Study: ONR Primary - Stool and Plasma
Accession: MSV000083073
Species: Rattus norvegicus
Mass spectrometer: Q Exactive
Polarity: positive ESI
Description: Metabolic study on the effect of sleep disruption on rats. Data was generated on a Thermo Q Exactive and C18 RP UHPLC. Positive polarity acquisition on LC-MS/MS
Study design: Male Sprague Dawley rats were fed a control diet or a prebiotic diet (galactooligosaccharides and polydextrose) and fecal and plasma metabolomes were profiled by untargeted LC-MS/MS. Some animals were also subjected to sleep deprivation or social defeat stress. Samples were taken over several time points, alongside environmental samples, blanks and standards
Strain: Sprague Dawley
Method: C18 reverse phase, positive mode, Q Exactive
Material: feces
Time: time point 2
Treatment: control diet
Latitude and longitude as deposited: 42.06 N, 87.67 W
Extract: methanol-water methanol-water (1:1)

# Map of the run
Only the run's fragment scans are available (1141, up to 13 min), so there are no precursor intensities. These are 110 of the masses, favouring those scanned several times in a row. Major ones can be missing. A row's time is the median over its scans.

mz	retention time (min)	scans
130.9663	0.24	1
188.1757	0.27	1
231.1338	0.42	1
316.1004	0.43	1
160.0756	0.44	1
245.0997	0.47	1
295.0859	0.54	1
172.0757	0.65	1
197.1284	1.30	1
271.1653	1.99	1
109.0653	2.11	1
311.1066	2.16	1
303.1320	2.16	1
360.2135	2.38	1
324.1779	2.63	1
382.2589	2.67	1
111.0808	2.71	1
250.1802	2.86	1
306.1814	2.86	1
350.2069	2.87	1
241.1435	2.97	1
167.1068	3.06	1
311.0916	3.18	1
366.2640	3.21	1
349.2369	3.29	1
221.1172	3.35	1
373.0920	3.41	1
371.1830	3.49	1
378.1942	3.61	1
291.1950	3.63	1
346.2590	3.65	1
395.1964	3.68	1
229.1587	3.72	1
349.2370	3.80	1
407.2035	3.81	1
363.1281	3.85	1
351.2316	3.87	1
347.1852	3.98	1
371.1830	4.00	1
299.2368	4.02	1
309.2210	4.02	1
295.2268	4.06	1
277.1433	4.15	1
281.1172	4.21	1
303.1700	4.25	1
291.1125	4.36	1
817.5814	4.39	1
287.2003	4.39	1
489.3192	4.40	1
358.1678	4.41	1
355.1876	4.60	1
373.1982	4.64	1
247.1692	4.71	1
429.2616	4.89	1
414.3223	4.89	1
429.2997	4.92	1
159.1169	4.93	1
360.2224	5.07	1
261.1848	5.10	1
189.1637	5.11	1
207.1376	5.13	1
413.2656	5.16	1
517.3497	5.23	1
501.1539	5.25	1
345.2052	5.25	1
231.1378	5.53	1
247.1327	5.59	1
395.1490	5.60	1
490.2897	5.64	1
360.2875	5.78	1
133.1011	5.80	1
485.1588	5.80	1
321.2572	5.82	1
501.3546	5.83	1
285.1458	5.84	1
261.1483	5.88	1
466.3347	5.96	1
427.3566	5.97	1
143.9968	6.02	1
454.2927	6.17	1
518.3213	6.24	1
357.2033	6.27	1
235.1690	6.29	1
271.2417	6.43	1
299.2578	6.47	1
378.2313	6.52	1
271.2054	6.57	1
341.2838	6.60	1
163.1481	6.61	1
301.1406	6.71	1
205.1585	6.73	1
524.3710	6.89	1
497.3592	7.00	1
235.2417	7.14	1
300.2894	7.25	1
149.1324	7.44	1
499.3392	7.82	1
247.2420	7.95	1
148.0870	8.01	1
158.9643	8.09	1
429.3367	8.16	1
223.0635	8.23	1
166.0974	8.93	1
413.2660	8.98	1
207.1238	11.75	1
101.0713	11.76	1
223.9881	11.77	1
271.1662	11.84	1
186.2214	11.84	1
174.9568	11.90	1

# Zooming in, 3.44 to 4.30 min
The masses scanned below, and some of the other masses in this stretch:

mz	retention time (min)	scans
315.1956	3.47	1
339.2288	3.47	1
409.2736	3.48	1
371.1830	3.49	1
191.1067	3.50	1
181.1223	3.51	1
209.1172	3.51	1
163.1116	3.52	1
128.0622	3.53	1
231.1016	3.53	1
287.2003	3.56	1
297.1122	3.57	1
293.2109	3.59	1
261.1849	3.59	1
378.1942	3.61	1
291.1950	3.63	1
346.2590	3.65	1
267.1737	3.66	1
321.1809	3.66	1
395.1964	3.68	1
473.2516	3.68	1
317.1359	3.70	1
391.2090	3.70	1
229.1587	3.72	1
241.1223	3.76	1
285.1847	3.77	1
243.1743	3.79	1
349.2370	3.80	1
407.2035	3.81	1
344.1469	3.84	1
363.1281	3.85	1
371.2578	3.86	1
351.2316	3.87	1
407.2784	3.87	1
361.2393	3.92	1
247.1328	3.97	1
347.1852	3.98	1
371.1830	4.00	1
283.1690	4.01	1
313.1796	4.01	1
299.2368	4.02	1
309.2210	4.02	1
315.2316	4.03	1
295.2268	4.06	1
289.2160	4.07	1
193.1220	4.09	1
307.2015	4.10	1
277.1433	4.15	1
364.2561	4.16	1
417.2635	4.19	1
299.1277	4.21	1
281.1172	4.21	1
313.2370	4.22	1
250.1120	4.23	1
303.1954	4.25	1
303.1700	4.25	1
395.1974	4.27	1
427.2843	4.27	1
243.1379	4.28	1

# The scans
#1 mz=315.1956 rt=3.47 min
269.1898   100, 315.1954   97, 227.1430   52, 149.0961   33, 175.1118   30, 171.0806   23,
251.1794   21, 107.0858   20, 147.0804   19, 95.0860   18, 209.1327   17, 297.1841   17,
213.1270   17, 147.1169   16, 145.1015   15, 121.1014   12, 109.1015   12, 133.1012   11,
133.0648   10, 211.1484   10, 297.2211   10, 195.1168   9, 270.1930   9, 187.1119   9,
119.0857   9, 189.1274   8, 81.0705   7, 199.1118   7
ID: Level 3: related to the [M+H-H2O]+ ion of 7-hydroxy-1,4a-dimethyl-9-oxo-7-propan-2-yl-2,3,4,4b,5,6,10,10a-octahydrophenanthrene-1-carboxylic acid, CC(C)C1(O)C=C2C(=O)CC3C(C)(C(=O)O)CCCC3(C)C2CC1, with -H2 (-2.0157 Da). Ion formula C20H27O3+. The formula is firmer than the structure.
Peak formulas, by exact mass: 315.1954 = precursor | 269.1898 = C19H25O+ loss of CH2O2 | 251.1794 = C19H23+ loss of CH2O2 + H2O | 227.1430 = C16H19O+ loss of C4H8O2 | 213.1270 = C15H17O+ | 211.1484 = C16H19+ | 209.1327 = C16H17+ | 199.1118 = C14H15O+ | 195.1168 = C15H15+ | 189.1274 = C13H17O+ | 187.1119 = C13H15O+ | 175.1118 = C12H15O+ | 149.0961 = C10H13O+ | 147.1169 = C11H15+ | 147.0804 = C10H11O+ | 145.1015 = C11H13+ | 133.1012 = C10H13+ | 133.0648 = C9H9O+ | 121.1014 = C9H13+ | 119.0857 = C9H11+ | 109.1015 = C8H13+ | 107.0858 = C8H11+ | 95.0860 = C7H11+ | 81.0705 = C6H9+

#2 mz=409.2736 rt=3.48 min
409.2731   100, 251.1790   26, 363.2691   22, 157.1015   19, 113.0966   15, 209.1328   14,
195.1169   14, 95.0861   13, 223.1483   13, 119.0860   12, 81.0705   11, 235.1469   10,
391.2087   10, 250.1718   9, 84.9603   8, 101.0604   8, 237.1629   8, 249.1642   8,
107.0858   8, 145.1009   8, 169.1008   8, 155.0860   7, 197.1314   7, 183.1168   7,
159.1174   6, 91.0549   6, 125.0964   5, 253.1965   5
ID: Composition C27H37O3+; not identified further. (p = 0.98).
Peak formulas, by exact mass: 409.2731 = precursor | 363.2691 = C26H35O+ loss of CH2O2 | 253.1965 = C19H25+ | 251.1790 = C19H23+ | 250.1718 = C19H22+• | 249.1642 = C19H21+ | 223.1483 = C17H19+ | 209.1328 = C16H17+ | 195.1169 = C15H15+ | 183.1168 = C14H15+ | 169.1008 = C13H13+ | 159.1174 = C12H15+ | 157.1015 = C12H13+ | 155.0860 = C12H11+ | 145.1009 = C11H13+ | 125.0964 = C8H13O+ | 119.0860 = C9H11+ | 113.0966 = C7H13O+ | 107.0858 = C8H11+ | 101.0604 = C5H9O2+ | 95.0861 = C7H11+ | 91.0549 = C7H7+ | 81.0705 = C6H9+

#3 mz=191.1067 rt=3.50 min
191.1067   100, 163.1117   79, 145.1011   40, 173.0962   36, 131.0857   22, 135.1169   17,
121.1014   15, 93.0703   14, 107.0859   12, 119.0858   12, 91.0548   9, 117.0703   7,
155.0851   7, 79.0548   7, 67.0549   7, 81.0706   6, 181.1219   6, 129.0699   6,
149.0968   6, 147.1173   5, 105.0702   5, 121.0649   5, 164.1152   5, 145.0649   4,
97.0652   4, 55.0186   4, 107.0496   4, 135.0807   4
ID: Composition C12H15O2+; not identified further. (p = 1.00).
Peak formulas, by exact mass: 191.1067 = precursor | 173.0962 = C12H13O+ loss of H2O | 163.1117 = C11H15O+ loss of CO | 155.0851 = C12H11+ loss of 2 H2O | 149.0968 = C10H13O+ loss of C2H2O | 147.1173 = C11H15+ loss of CO2 | 145.1011 = C11H13+ loss of CH2O2 | 145.0649 = C10H9O+ loss of C2H6O | 135.1169 = C10H15+ loss of C2O2 | 135.0807 = C9H11O+ loss of C3H4O | 131.0857 = C10H11+ loss of C2H4O2 | 129.0699 = C10H9+ loss of C2H6O2 | 121.1014 = C9H13+ loss of C3H2O2 | 121.0649 = C8H9O+ loss of C4H6O | 119.0858 = C9H11+ loss of C3H4O2 | 117.0703 = C9H9+ loss of C3H6O2 | 107.0859 = C8H11+ loss of C4H4O2 | 107.0496 = C7H7O+ loss of C5H8O | 105.0702 = C8H9+ loss of C4H6O2 | 97.0652 = C6H9O+ loss of C6H6O | 93.0703 = C7H9+ loss of C5H6O2 | 91.0548 = C7H7+ | 81.0706 = C6H9+ | 79.0548 = C6H7+ | 67.0549 = C5H7+ | 55.0186 = C3H3O+

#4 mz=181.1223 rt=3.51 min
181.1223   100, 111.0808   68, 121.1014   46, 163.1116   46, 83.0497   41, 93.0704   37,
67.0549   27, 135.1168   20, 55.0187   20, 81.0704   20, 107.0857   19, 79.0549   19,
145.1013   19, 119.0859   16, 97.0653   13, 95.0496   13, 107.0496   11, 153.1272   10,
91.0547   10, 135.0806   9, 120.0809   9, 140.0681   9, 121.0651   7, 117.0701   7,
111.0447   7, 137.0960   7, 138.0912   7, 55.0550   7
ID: Tentative: Dihydroactinidiolide (C11H16O2, [M+H]+), CC1(C)CCCC2(C)OC(=O)C=C12, or a close isomer. Class: Benzofurans.
Peak formulas, by exact mass: 181.1223 = precursor | 163.1116 = C11H15O+ loss of H2O | 145.1013 = C11H13+ loss of 2 H2O | 135.1168 = C10H15+ loss of CH2O2 | 121.1014 = C9H13+ loss of C2H4O2 | 121.0651 = C8H9O+ loss of C3H8O | 119.0859 = C9H11+ loss of C2H6O2 | 111.0808 = C7H11O+ loss of C4H6O | 107.0857 = C8H11+ loss of C3H6O2 | 107.0496 = C7H7O+ loss of C4H10O | 97.0653 = C6H9O+ loss of C5H8O | 95.0496 = C6H7O+ loss of C5H10O | 93.0704 = C7H9+ loss of C4H8O2 | 91.0547 = C7H7+ loss of C4H10O2 | 81.0704 = C6H9+ | 79.0549 = C6H7+ | 67.0549 = C5H7+ | 55.0550 = C4H7+ | 55.0187 = C3H3O+

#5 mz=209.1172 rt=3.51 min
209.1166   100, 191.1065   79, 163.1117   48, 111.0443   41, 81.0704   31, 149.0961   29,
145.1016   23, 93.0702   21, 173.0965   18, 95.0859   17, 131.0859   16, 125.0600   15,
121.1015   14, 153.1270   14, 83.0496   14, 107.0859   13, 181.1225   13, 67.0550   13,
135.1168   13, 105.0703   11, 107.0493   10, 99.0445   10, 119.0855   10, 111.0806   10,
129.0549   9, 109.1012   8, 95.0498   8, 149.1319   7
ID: Composition C12H17O3+; not identified further. (p = 1.00).
Peak formulas, by exact mass: 209.1166 = precursor | 191.1065 = C12H15O2+ loss of H2O | 181.1225 = C11H17O2+ loss of CO | 173.0965 = C12H13O+ loss of 2 H2O | 163.1117 = C11H15O+ loss of CH2O2 | 153.1270 = C10H17O+ loss of C2O2 | 149.0961 = C10H13O+ loss of C2H4O2 | 145.1016 = C11H13+ loss of CH2O2 + H2O | 135.1168 = C10H15+ loss of C2H2O3 | 131.0859 = C10H11+ loss of C2H6O3 | 129.0549 = C6H9O3+ loss of C6H8 | 125.0600 = C7H9O2+ loss of C5H8O | 121.1015 = C9H13+ loss of C3H4O3 | 119.0855 = C9H11+ loss of C3H6O3 | 111.0806 = C7H11O+ loss of C5H6O2 | 111.0443 = C6H7O2+ loss of C6H10O | 109.1012 = C8H13+ | 107.0859 = C8H11+ | 107.0493 = C7H7O+ | 105.0703 = C8H9+ | 99.0445 = C5H7O2+ | 95.0859 = C7H11+ | 95.0498 = C6H7O+ | 93.0702 = C7H9+ | 83.0496 = C5H7O+ | 81.0704 = C6H9+ | 67.0550 = C5H7+

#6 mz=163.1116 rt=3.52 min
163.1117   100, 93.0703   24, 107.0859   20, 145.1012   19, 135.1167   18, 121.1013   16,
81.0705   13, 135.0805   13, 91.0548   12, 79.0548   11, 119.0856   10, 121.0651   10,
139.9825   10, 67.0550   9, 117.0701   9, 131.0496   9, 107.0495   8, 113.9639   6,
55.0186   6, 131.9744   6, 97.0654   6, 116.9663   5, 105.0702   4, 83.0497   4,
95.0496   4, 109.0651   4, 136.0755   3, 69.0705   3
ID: Appears at about the same time as scan 4, and the two masses fit one molecule, C11H16O2, as [M+H]+ there and [M+H-H2O]+ here. So this ion is probably C11H15O+.
Peak formulas, by exact mass: 163.1117 = precursor | 145.1012 = C11H13+ loss of H2O | 135.1167 = C10H15+ loss of CO | 135.0805 = C9H11O+ loss of C2H4 | 121.1013 = C9H13+ loss of C2H2O | 121.0651 = C8H9O+ loss of C3H6 | 119.0856 = C9H11+ loss of C2H4O | 117.0701 = C9H9+ loss of C2H6O | 109.0651 = C7H9O+ loss of C4H6 | 107.0859 = C8H11+ loss of C3H4O | 107.0495 = C7H7O+ loss of C4H8 | 105.0702 = C8H9+ loss of C3H6O | 97.0654 = C6H9O+ loss of C5H6 | 95.0496 = C6H7O+ loss of C5H8 | 93.0703 = C7H9+ loss of C4H6O | 91.0548 = C7H7+ loss of C4H8O | 83.0497 = C5H7O+ loss of C6H8 | 81.0705 = C6H9+ loss of C5H6O | 79.0548 = C6H7+ loss of C5H8O | 69.0705 = C5H9+ loss of C6H6O | 67.0550 = C5H7+ loss of C6H8O | 55.0186 = C3H3O+

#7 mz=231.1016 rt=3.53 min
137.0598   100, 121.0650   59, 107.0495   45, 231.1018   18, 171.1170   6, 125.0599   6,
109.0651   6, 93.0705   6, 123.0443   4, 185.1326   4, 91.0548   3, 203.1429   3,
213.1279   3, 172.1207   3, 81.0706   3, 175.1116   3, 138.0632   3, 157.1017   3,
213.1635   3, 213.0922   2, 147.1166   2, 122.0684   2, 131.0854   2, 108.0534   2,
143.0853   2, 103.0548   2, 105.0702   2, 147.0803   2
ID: Level 2: Dihydroresveratrol | C14H14O3 | [M+H]+ | Oc1ccc(CCc2cc(O)cc(O)c2)cc1. Compound class: Stilbenes.
Peak formulas, by exact mass: 231.1018 = precursor | 137.0598 = C8H9O2+ (*CCc1cc(O)cc(O)c1) | 125.0599 = C7H9O2+ (*Cc1cc(O)cc(O)c1) | 123.0443 = C7H7O2+ (*Cc1cc(O)cc(O)c1) | 121.0650 = C8H9O+ (*CCc1ccc(O)cc1) | 109.0651 = C7H9O+ (*Cc1ccc(O)cc1) | 107.0495 = C7H7O+ hydroxybenzyl | 103.0548 = C8H7+ | 93.0705 = C7H9+ | 91.0548 = C7H7+ benzyl/tropylium | 81.0706 = C6H9+

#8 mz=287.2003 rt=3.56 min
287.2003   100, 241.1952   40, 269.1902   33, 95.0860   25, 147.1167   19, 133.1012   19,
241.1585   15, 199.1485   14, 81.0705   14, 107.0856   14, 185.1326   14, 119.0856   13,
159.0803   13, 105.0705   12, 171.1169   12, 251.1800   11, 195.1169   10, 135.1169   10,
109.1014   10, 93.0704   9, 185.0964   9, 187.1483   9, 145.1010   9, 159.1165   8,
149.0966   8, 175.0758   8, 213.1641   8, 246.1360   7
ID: Composition C19H27O2+; not identified further. (p = 1.00).
Peak formulas, by exact mass: 287.2003 = precursor | 269.1902 = C19H25O+ loss of H2O | 251.1800 = C19H23+ loss of 2 H2O | 241.1952 = C18H25+ loss of CH2O2 | 241.1585 = C17H21O+ loss of C2H6O | 213.1641 = C16H21+ loss of C3H6O2 | 199.1485 = C15H19+ loss of C4H8O2 | 187.1483 = C14H19+ | 185.1326 = C14H17+ | 185.0964 = C13H13O+ | 175.0758 = C11H11O2+ | 171.1169 = C13H15+ | 159.1165 = C12H15+ | 159.0803 = C11H11O+ | 149.0966 = C10H13O+ | 147.1167 = C11H15+ | 145.1010 = C11H13+ | 135.1169 = C10H15+ | 133.1012 = C10H13+ | 119.0856 = C9H11+ | 109.1014 = C8H13+ | 107.0856 = C8H11+ | 105.0705 = C8H9+ | 95.0860 = C7H11+ | 93.0704 = C7H9+ | 81.0705 = C6H9+

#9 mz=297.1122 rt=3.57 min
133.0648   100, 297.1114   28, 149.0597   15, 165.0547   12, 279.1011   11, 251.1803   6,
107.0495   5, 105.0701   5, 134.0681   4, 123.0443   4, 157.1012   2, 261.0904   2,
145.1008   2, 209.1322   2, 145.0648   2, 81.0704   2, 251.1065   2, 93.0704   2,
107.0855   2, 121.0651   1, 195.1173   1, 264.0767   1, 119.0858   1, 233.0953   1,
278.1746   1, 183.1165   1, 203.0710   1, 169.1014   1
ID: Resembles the [M+H-H2O]+ spectrum of Enterolactone (O=C1OCC(Cc2cccc(O)c2)C1Cc1cccc(O)c1, m/z 281.1172); the precursor differs by +O. Ion formula C18H17O4+. Suggests an extra oxygen (hydroxylated or oxidized form). Treat the relationship as a lead only.
Peak formulas, by exact mass: 297.1114 = precursor | 279.1011 = C18H15O3+ loss of H2O | 251.1065 = C17H15O2+ loss of CH2O2 | 165.0547 = C9H9O3+ | 149.0597 = C9H9O2+ | 145.0648 = C10H9O+ | 133.0648 = C9H9O+ | 123.0443 = C7H7O2+ | 121.0651 = C8H9O+ | 107.0495 = C7H7O+ | 105.0701 = C8H9+

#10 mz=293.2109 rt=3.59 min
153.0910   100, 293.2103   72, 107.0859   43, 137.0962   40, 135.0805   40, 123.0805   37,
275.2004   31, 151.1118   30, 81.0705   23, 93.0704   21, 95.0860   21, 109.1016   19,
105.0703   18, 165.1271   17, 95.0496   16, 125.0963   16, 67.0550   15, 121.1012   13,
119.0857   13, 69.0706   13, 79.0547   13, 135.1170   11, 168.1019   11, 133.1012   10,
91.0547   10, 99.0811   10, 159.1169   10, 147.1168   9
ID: Composition C18H29O3+; not identified further. (p = 0.99).
Peak formulas, by exact mass: 293.2103 = precursor | 275.2004 = C18H27O2+ loss of H2O | 165.1271 = C11H17O+ | 159.1169 = C12H15+ | 153.0910 = C9H13O2+ | 151.1118 = C10H15O+ | 147.1168 = C11H15+ | 137.0962 = C9H13O+ | 135.1170 = C10H15+ | 135.0805 = C9H11O+ | 133.1012 = C10H13+ | 125.0963 = C8H13O+ | 123.0805 = C8H11O+ | 121.1012 = C9H13+ | 119.0857 = C9H11+ | 109.1016 = C8H13+ | 107.0859 = C8H11+ | 105.0703 = C8H9+ | 99.0811 = C6H11O+ | 95.0860 = C7H11+ | 95.0496 = C6H7O+ | 93.0704 = C7H9+ | 91.0547 = C7H7+ | 81.0705 = C6H9+ | 79.0547 = C6H7+ | 69.0706 = C5H9+ | 67.0550 = C5H7+

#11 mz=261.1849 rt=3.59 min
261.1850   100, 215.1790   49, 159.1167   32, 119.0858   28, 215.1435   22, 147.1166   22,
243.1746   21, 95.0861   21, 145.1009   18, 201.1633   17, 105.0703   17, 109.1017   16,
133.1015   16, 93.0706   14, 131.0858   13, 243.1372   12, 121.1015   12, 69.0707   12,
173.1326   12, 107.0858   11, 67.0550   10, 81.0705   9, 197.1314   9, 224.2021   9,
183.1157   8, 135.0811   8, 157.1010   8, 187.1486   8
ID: Composition C17H25O2+; not identified further. (p = 0.99).
Peak formulas, by exact mass: 261.1850 = precursor | 243.1746 = C17H23O+ loss of H2O | 215.1790 = C16H23+ loss of CH2O2 | 215.1435 = C15H19O+ loss of C2H6O | 201.1633 = C15H21+ loss of C2H4O2 | 187.1486 = C14H19+ loss of C3H6O2 | 173.1326 = C13H17+ loss of C4H8O2 | 159.1167 = C12H15+ | 157.1010 = C12H13+ | 147.1166 = C11H15+ | 145.1009 = C11H13+ | 135.0811 = C9H11O+ | 133.1015 = C10H13+ | 131.0858 = C10H11+ | 121.1015 = C9H13+ | 119.0858 = C9H11+ | 109.1017 = C8H13+ | 107.0858 = C8H11+ | 105.0703 = C8H9+ | 95.0861 = C7H11+ | 93.0706 = C7H9+ | 81.0705 = C6H9+ | 69.0707 = C5H9+ | 67.0550 = C5H7+

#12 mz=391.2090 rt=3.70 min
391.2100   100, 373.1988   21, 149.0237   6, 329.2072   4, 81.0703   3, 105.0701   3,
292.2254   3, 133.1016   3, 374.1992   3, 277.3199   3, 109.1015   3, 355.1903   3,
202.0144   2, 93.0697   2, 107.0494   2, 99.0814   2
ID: C20H32NaO6+; most likely C20H32O6 as [M+Na]+. No structure assigned. (p = 1.00). Likely class: Prenol lipids.
Peak formulas, by exact mass: 391.2100 = precursor | 373.1988 = C20H30NaO5+ loss of H2O | 149.0237 = C8H5O3+ | 133.1016 = C10H13+ | 109.1015 = C8H13+ | 107.0494 = C7H7O+ | 105.0701 = C8H9+ | 99.0814 = C6H11O+ | 93.0697 = C7H9+ | 81.0703 = C6H9+

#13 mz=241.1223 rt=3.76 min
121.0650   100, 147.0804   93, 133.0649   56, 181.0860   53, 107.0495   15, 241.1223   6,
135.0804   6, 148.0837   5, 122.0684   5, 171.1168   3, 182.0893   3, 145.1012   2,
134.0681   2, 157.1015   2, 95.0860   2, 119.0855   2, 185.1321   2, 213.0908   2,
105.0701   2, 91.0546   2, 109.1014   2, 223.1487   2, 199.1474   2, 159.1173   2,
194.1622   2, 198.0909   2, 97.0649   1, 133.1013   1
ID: Composition C16H17O2+; not identified further. (p = 1.00).
Peak formulas, by exact mass: 241.1223 = precursor | 147.0804 = C10H11O+ loss of C6H6O | 135.0804 = C9H11O+ | 133.0649 = C9H9O+ | 121.0650 = C8H9O+ | 107.0495 = C7H7O+

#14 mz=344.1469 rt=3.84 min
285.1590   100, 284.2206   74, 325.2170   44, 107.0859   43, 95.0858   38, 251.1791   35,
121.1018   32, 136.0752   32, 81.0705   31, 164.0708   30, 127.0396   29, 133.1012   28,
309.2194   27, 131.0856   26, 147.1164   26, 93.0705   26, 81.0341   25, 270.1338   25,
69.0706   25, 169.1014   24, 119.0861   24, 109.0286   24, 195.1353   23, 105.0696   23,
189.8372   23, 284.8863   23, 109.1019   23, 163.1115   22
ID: Low-mass fragments fit 169.1014 C13H13+, 133.1012 C10H13+, 131.0856 C10H11+, 127.0396 C6H7O3+, 121.1018 C9H13+, 119.0861 C9H11+, 109.0286 C6H5O2+, 107.0859 C8H11+, 105.0696 C8H9+, 95.0858 C7H11+, 81.0341 C5H5O+. No formula scored well. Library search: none.

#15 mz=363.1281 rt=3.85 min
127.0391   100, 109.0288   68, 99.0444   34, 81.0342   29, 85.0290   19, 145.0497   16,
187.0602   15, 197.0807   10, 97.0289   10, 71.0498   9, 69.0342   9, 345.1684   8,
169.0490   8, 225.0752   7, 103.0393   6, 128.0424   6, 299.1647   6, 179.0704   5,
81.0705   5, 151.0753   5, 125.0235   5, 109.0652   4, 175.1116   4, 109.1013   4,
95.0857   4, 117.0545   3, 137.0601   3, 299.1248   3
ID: C15H23O10+; most likely C15H22O10 as [M+H]+. No structure assigned. (p = 0.80).
Peak formulas, by exact mass: 225.0752 = C11H13O5+ | 197.0807 = C10H13O4+ | 187.0602 = C8H11O5+ | 179.0704 = C10H11O3+ | 175.1116 = C12H15O+ | 169.0490 = C8H9O4+ | 151.0753 = C9H11O2+ | 145.0497 = C6H9O4+ | 127.0391 = C6H7O3+ | 125.0235 = C6H5O3+ | 109.0652 = C7H9O+ | 109.0288 = C6H5O2+ | 103.0393 = C4H7O3+ | 99.0444 = C5H7O2+ | 97.0289 = C5H5O2+ | 85.0290 = C4H5O2+ | 81.0705 = C6H9+ | 81.0342 = C5H5O+ | 71.0498 = C4H7O+ | 69.0342 = C4H5O+

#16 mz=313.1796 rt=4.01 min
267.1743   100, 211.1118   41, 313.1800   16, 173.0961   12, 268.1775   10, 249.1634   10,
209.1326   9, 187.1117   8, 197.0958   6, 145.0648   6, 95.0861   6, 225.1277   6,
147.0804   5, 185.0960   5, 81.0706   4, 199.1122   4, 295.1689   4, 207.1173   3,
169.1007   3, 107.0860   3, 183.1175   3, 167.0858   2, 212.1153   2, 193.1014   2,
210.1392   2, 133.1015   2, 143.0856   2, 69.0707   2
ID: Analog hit: 7-hydroxy-1,4a-dimethyl-9-oxo-7-propan-2-yl-2,3,4,4b,5,6,10,10a-octahydrophenanthrene-1-carboxylic acid | CC(C)C1(O)C=C2C(=O)CC3C(C)(C(=O)O)CCCC3(C)C2CC1 | [M+H-H2O]+ | delta -4.0313 | -H4. Ion formula C20H25O3+. The link is tentative.
Peak formulas, by exact mass: 313.1800 = precursor | 295.1689 = C20H23O2+ loss of H2O | 267.1743 = C19H23O+ loss of CH2O2 | 249.1634 = C19H21+ loss of CH2O2 + H2O | 225.1277 = C16H17O+ loss of C4H8O2 | 211.1118 = C15H15O+ | 209.1326 = C16H17+ | 207.1173 = C16H15+ | 197.0958 = C14H13O+ | 193.1014 = C15H13+ | 185.0960 = C13H13O+ | 183.1175 = C14H15+ | 169.1007 = C13H13+ | 147.0804 = C10H11O+ | 145.0648 = C10H9O+ | 143.0856 = C11H11+ | 133.1015 = C10H13+ | 107.0860 = C8H11+ | 95.0861 = C7H11+ | 81.0706 = C6H9+

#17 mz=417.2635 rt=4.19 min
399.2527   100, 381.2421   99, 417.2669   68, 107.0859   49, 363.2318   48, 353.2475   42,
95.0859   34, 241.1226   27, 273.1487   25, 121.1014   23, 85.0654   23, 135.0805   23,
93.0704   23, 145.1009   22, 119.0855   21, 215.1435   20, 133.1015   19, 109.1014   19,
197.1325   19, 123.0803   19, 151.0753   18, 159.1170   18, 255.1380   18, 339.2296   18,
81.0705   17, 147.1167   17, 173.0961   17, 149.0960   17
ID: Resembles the [M+H-H2O]+ spectrum of Gitoxigenin (CC12CCC(O)CC1CCC1C2CCC2(C)C(C3=CC(=O)OC3)C(O)CC12O, m/z 373.2373); the precursor differs by +C2H4O. Ion formula C25H37O5+. The scaffold is a hypothesis.
Peak formulas, by exact mass: 417.2669 = precursor | 399.2527 = C25H35O4+ loss of H2O | 381.2421 = C25H33O3+ loss of 2 H2O | 363.2318 = C25H31O2+ loss of 3 H2O | 353.2475 = C24H33O2+ loss of CH2O2 + H2O | 215.1435 = C15H19O+ | 197.1325 = C15H17+ | 173.0961 = C12H13O+ | 159.1170 = C12H15+ | 149.0960 = C10H13O+ | 147.1167 = C11H15+ | 145.1009 = C11H13+ | 135.0805 = C9H11O+ | 133.1015 = C10H13+ | 123.0803 = C8H11O+ | 121.1014 = C9H13+ | 119.0855 = C9H11+ | 109.1014 = C8H13+ | 107.0859 = C8H11+ | 95.0859 = C7H11+ | 93.0704 = C7H9+ | 81.0705 = C6H9+

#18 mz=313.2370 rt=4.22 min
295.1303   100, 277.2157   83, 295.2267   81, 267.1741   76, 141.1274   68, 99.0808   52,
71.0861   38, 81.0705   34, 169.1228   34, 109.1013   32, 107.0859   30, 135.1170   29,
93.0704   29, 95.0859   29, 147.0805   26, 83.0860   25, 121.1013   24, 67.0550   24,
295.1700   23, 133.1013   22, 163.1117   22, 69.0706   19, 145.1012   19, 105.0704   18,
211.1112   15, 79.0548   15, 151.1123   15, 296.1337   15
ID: Composition C18H33O4+; not identified further. (p = 0.99).
Peak formulas, by exact mass: 295.2267 = C18H31O3+ loss of H2O | 277.2157 = C18H29O2+ loss of 2 H2O | 169.1228 = C10H17O2+ | 163.1117 = C11H15O+ | 151.1123 = C10H15O+ | 147.0805 = C10H11O+ | 145.1012 = C11H13+ | 141.1274 = C9H17O+ | 135.1170 = C10H15+ | 133.1013 = C10H13+ | 121.1013 = C9H13+ | 109.1013 = C8H13+ | 107.0859 = C8H11+ | 105.0704 = C8H9+ | 99.0808 = C6H11O+ | 95.0859 = C7H11+ | 93.0704 = C7H9+ | 83.0860 = C6H11+ | 81.0705 = C6H9+ | 79.0548 = C6H7+ | 71.0861 = C5H11+ | 69.0706 = C5H9+ | 67.0550 = C5H7+

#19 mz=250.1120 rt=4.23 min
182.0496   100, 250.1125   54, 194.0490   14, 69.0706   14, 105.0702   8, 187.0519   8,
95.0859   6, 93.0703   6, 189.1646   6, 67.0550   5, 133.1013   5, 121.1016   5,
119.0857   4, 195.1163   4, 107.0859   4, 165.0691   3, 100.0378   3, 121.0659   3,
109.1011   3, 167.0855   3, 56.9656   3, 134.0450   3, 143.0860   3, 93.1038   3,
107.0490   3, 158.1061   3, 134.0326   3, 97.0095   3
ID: C11H16N5S+; most likely C11H15N5S as [M+H]+. No structure assigned. (p = 0.93).
Structure candidates for C11H15N5S [M+H]+, most likely first: N-(3-methylbut-2-enyl)-2-methylsulfanyl-7H-purin-6-amine, CSc1nc(NCC=C(C)C)c2[nH]cnc2n1, p=0.52 | something else, p=0.48
Peak formulas, by exact mass: 250.1125 = precursor | 194.0490 = C7H8N5S+ loss of C4H8 | 182.0496 = C6H8N5S+ loss of C5H8 | 105.0702 = C8H9+ | 95.0859 = C7H11+ | 93.0703 = C7H9+ | 69.0706 = C5H9+ | 67.0550 = C5H7+

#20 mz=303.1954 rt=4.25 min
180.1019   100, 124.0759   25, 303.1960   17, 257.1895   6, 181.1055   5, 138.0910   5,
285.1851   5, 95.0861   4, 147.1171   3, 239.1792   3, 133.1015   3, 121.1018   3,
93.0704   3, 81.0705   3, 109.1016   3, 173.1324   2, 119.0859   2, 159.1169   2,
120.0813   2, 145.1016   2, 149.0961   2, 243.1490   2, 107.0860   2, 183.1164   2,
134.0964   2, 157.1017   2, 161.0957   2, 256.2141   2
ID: Composition C19H27O3+; not identified further. Possibly formed in the source. Much of the strong signal is not assigned to this ion.

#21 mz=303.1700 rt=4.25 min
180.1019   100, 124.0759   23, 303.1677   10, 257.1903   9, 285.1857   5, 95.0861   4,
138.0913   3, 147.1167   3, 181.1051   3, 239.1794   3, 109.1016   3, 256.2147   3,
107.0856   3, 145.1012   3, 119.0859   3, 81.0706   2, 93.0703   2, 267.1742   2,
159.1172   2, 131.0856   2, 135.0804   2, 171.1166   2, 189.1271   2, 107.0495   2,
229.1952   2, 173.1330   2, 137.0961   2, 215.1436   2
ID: Best ion formula, uncertain: C17H23N2O3+. (p = 0.53).
Peak formulas, by exact mass: 303.1677 = precursor | 180.1019 = C10H14NO2+ | 124.0759 = C7H10NO+

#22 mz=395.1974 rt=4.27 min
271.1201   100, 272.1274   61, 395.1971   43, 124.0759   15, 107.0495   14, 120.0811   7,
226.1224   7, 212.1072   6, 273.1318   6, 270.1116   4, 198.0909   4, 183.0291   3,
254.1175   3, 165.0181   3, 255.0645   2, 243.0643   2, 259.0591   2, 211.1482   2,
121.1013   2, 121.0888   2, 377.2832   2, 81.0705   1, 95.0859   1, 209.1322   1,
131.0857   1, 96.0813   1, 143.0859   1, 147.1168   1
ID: Best ion formula, uncertain: C23H27N2O4+. A better scan would help confirm this. (p = 0.75).
Peak formulas, by exact mass: 395.1971 = precursor | 271.1201 = C16H17NO3+• | 226.1224 = C15H16NO+ | 212.1072 = C14H14NO+ | 124.0759 = C7H10NO+ | 120.0811 = C8H10N+ | 107.0495 = C7H7O+

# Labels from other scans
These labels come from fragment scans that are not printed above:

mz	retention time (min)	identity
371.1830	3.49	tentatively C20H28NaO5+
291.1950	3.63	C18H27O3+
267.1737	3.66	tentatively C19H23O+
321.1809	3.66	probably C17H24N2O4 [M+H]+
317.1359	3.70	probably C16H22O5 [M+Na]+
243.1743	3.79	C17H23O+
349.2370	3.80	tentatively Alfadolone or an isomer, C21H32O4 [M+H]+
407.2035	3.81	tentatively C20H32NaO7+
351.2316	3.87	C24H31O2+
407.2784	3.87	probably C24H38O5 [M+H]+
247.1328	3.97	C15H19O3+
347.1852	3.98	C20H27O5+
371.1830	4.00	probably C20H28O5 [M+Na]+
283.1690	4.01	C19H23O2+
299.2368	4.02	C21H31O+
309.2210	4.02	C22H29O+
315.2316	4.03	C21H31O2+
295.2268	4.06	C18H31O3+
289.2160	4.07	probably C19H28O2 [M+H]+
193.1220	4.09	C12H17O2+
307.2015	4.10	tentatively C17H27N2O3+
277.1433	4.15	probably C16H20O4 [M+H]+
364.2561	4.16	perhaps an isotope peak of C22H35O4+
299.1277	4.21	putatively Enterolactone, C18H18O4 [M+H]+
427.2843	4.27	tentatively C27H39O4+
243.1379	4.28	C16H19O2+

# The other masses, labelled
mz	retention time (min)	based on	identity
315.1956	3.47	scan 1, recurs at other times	C20H27O3+ (perhaps background, or a peak's tail)
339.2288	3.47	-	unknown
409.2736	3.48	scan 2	C27H37O3+
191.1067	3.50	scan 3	C12H15O2+
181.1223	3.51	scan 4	tentatively Dihydroactinidiolide or an isomer, C11H16O2 [M+H]+
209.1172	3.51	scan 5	C12H17O3+
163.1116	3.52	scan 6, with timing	probably [M+H-H2O]+ of the molecule that gives 181.1223 (tentatively Dihydroactinidiolide or an isomer)
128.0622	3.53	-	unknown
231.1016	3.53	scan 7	putatively Dihydroresveratrol, C14H14O3 [M+H]+
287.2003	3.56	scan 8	C19H27O2+
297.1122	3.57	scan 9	C18H17O4+
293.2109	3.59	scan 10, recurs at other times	C18H29O3+ (perhaps background, or a peak's tail)
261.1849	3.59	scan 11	C17H25O2+
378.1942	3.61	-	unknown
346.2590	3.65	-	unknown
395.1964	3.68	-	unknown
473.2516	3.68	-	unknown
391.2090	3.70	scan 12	probably C20H32O6 [M+Na]+
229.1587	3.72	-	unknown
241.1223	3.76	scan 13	C16H17O2+
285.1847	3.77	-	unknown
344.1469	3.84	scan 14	unknown
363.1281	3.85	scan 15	probably C15H22O10 [M+H]+
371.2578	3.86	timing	probably [M+H-2H2O]+ of the molecule that gives 407.2784 (C24H38O5)
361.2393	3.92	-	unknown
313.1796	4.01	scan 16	C20H25O3+
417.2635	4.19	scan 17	C25H37O5+
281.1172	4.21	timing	probably [M+H-H2O]+ of the molecule that gives 299.1277 (putatively Enterolactone)
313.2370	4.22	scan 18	C18H33O4+
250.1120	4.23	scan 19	probably C11H15N5S [M+H]+
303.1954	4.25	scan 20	probably C19H27O3+ (the spectrum may be mixed)
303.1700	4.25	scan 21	tentatively C17H23N2O3+
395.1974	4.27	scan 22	tentatively C23H27N2O4+

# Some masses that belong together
- At 3.51 min, 2 masses probably come from one molecule, tentatively Dihydroactinidiolide or an isomer (C11H16O2): 181.1223 [M+H]+ and 163.1116 [M+H-H2O]+.
- At 3.87 min, 2 masses probably come from one molecule, C24H38O5: 407.2784 [M+H]+ and 371.2578 [M+H-2H2O]+.
- At 4.21 min, 2 masses probably come from one molecule, putatively Enterolactone (C18H18O4): 299.1277 [M+H]+ and 281.1172 [M+H-H2O]+.